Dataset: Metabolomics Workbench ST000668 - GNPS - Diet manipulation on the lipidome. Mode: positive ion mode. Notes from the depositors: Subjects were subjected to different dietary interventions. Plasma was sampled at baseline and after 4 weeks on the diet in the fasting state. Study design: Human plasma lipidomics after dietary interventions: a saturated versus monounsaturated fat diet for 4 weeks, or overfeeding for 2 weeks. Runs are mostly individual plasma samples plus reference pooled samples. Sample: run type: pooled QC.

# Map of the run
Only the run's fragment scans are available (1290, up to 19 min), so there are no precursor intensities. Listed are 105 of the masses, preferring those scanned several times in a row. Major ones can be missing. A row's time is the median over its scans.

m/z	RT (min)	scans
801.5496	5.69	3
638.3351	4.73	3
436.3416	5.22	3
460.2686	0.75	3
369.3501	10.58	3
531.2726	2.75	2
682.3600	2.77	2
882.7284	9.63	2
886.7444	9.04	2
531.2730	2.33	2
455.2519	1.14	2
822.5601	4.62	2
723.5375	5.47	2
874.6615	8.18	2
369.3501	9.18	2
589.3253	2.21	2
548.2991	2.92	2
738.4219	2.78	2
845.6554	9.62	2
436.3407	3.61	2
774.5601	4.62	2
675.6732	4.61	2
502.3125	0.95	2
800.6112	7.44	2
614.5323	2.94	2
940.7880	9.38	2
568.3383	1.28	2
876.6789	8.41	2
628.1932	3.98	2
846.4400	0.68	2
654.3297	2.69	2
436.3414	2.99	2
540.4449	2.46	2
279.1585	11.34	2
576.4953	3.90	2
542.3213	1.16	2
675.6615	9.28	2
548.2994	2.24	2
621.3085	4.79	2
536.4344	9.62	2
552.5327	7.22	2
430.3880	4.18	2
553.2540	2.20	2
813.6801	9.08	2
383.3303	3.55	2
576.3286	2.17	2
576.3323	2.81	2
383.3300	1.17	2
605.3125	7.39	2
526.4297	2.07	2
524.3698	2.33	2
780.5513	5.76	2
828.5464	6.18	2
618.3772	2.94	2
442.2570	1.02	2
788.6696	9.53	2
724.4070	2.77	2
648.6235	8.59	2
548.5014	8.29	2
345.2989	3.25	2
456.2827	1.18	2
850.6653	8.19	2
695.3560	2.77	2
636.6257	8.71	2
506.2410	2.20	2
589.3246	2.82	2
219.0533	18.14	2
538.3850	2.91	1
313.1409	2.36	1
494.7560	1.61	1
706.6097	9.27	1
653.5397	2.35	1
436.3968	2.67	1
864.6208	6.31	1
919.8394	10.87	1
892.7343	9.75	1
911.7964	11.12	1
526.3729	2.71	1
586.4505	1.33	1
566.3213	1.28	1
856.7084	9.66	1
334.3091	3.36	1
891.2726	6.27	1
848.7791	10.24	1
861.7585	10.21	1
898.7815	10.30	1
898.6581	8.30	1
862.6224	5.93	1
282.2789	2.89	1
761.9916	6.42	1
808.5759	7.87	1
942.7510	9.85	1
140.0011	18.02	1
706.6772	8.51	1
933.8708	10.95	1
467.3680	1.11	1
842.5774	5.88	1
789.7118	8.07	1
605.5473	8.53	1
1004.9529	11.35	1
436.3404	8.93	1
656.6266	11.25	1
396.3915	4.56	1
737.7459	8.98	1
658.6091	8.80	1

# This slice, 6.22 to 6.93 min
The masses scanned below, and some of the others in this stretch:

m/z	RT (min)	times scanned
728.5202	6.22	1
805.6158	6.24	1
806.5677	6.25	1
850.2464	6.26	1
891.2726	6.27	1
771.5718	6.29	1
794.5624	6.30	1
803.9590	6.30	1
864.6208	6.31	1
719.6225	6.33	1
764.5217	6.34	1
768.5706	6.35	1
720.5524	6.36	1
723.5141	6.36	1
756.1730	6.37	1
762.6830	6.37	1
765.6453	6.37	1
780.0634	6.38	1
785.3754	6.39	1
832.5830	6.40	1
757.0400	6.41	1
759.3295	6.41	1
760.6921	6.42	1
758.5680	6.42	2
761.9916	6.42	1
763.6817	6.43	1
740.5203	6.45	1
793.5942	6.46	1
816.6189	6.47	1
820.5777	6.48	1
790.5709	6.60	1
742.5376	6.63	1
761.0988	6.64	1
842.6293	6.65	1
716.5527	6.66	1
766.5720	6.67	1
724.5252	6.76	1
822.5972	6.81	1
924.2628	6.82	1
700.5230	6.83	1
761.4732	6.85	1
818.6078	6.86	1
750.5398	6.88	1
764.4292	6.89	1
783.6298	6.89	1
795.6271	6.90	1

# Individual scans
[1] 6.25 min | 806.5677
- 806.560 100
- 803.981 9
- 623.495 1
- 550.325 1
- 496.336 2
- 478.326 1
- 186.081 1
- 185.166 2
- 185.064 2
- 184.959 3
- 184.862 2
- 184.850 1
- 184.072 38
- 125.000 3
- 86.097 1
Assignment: Level 3: PC 38:6 | C46H80NO8P | [M+H]+.
Peak assignments: 125.000 C2H6O4P+; 184.072 C5H15NO4P+; 496.336 C24H51NO7P+; 806.560 precursor

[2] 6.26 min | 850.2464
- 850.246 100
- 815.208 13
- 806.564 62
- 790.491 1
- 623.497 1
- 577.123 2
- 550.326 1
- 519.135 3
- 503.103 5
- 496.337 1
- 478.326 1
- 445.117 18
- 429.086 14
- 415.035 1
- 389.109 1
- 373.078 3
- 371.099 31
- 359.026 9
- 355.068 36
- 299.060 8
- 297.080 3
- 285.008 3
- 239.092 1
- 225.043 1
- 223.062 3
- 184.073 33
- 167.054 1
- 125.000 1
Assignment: Likely siloxane background ion.

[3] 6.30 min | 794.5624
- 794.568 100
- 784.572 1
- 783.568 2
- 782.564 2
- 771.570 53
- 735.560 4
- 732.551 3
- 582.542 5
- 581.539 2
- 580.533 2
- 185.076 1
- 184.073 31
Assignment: Best ion formula, uncertain: C45H81NO8P+.

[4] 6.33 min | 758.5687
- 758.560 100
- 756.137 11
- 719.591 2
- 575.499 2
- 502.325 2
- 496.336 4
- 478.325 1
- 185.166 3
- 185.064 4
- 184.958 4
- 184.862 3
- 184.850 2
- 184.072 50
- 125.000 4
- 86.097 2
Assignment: [M+H]+ of PC 34:2, C42H80NO8P (rule-based lipid annotation).
Peak assignments: 125.000 C2H6O4P+; 184.072 C5H15NO4P+; 496.336 C24H51NO7P+; 758.560 precursor

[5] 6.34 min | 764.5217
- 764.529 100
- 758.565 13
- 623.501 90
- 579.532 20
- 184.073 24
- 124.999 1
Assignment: The ion is best explained as C43H75NO8P+.
Peak assignments: 184.073 C5H15NO4P+; 579.532 C37H71O4+; 764.529 precursor

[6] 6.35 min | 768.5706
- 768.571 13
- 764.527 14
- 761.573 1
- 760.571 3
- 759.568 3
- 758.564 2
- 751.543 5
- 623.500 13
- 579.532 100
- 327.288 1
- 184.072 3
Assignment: phosphatidylglycerol (or its isomer BMP); PG 34:0; C40H79O10P; [M+NH4]+. Only the total of carbons and double bonds is known.
Peak assignments: 579.532 C37H71O4+; 623.500 C34H72O7P+; 751.543 C40H80O10P+ loss of NH3; 768.571 precursor

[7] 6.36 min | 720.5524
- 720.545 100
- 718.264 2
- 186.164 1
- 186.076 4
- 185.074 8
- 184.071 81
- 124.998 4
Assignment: phosphatidylcholine; PC 31:0; C39H78NO8P; [M+H]+.
Peak assignments: 124.998 C2H6O4P+; 720.545 precursor

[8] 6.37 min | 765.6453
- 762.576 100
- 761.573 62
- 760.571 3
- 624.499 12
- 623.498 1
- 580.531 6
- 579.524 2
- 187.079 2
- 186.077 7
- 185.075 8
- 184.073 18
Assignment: Best ion formula, uncertain: C42H90N2O7P+. Much of the strong signal is not assigned to this ion.

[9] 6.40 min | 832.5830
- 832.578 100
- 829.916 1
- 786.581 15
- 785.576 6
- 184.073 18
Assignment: Likely formula C48H82NO8P ([M+H]+, ion C48H83NO8P+). Class: Glycerophospholipids.
Peak assignments: 184.073 C5H15NO4P+; 786.581 C47H81NO6P+ loss of CH2O2; 832.578 precursor

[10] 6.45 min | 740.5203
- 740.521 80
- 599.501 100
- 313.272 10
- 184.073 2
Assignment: The ion is C41H75NO8P+.
Peak assignments: 313.272 C19H37O3+; 599.501 C39H67O4+; 740.521 precursor

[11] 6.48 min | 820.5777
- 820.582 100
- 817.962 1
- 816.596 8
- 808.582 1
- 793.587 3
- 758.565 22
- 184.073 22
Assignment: Best ion formula, uncertain: C47H83NO8P+. A better scan would help confirm this.

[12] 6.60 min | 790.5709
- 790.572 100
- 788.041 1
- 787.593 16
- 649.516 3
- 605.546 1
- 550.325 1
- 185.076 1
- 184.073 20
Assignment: Lipid: PC O-38:7 (C46H80NO7P, [M+H]+).
Peak assignments: 184.073 C5H15NO4P+; 790.572 precursor

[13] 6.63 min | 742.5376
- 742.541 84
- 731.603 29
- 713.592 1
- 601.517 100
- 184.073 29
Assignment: Best ion formula, uncertain: C41H77NO8P+.
Peak assignments: 184.073 C5H15NO4P+; 601.517 C39H69O4+; 742.541 precursor

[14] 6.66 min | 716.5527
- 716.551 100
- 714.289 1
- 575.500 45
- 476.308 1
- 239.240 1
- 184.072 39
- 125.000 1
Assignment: [M+H]+ of PC O-32:2, C40H78NO7P (rule-based lipid annotation).
Peak assignments: 184.072 C5H15NO4P+; 575.500 C37H67O4+; 716.551 precursor

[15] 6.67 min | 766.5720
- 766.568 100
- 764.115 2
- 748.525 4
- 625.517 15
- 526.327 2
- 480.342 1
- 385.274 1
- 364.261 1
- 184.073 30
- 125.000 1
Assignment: Level 3: PC O-36:5 | C44H80NO7P | [M+H]+.
Peak assignments: 184.073 C5H15NO4P+; 526.327 C28H49NO6P+; 766.568 precursor

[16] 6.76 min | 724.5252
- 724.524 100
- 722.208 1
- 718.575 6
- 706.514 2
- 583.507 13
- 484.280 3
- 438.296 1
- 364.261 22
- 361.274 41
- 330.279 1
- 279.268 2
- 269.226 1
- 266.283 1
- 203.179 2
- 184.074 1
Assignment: Tentatively the lipid PE O-36:5 (C41H74NO7P, [M+H]+).
Peak assignments: 279.268 C19H35O+; 361.274 C23H37O3+; 484.280 C25H43NO6P+; 583.507 C39H67O3+; 724.524 precursor

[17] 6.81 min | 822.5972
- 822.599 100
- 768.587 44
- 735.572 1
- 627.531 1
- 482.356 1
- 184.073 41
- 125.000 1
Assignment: Best ion formula, uncertain: C47H85NO8P+. Class: Glycerophospholipids.
Peak assignments: 184.073 C5H15NO4P+; 768.587 C44H83NO7P+ loss of C3H2O; 822.599 precursor

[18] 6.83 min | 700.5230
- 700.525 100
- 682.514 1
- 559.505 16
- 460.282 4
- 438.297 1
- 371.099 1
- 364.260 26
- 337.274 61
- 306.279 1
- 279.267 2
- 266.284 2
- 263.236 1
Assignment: Tentatively the lipid PE O-34:3 (C39H74NO7P, [M+H]+).
Peak assignments: 337.274 C21H37O3+; 460.282 C23H43NO6P+; 559.505 C37H67O3+; 700.525 precursor

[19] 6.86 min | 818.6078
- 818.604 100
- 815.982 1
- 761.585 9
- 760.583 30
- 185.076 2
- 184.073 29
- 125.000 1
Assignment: Best ion formula, uncertain: C48H85NO7P+.

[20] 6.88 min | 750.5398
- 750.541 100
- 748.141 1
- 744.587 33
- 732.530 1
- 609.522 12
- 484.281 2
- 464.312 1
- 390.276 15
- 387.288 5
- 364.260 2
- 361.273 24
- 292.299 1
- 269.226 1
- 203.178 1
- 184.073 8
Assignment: The ion is C43H77NO7P+. Class: Glycerophospholipids.
Peak assignments: 184.073 C5H15NO4P+; 361.273 C23H37O3+; 387.288 C25H39O3+; 484.281 C25H43NO6P+; 609.522 C41H69O3+; 750.541 precursor

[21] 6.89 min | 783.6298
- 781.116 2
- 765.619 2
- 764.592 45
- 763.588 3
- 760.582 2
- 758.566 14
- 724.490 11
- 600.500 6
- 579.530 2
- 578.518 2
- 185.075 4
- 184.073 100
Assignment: sphingomyelin; SM 40:3;O2; C45H87N2O6P; [M+H]+.
Peak assignments: 184.073 C5H15NO4P+

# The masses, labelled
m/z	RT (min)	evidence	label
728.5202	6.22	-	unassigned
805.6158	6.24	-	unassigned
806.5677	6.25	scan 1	PC 38:6, C46H80NO8P [M+H]+
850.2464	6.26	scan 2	probably a siloxane background ion
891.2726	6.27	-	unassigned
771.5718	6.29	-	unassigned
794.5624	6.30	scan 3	tentatively C45H81NO8P+
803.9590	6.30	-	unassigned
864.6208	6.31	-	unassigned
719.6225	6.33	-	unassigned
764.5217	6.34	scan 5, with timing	C43H75NO8P+, though it may just be [M+2Na-H]+ of the molecule that gives 720.5524 (PC 31:0)
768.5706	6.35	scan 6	PG 34:0 or its isomer BMP, C40H79O10P [M+NH4]+
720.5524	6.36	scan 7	PC 31:0, C39H78NO8P [M+H]+
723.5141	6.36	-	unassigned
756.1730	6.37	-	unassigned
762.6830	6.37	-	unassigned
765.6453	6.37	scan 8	tentatively C42H90N2O7P+ (the spectrum may be mixed)
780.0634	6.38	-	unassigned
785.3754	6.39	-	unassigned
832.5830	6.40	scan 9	probably C48H82NO8P [M+H]+
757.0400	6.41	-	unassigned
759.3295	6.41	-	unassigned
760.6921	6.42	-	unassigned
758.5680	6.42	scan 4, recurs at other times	PC 34:2, C42H80NO8P [M+H]+ (perhaps background, or a peak's tail)
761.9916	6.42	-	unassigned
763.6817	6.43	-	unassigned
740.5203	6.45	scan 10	C41H75NO8P+
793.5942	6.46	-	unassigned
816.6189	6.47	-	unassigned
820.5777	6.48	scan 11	tentatively C47H83NO8P+
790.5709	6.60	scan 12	PC O-38:7, C46H80NO7P [M+H]+
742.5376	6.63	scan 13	tentatively C41H77NO8P+
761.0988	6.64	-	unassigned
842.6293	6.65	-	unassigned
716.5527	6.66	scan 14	PC O-32:2, C40H78NO7P [M+H]+
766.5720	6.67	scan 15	PC O-36:5, C44H80NO7P [M+H]+
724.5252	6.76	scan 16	tentatively PE O-36:5, C41H74NO7P [M+H]+
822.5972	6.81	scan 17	tentatively C47H85NO8P+
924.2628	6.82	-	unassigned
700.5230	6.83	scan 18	tentatively PE O-34:3, C39H74NO7P [M+H]+
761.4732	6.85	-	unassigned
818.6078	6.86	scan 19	tentatively C48H85NO7P+
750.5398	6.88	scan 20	C43H77NO7P+
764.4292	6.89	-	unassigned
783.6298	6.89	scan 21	SM 40:3;O2, C45H87N2O6P [M+H]+
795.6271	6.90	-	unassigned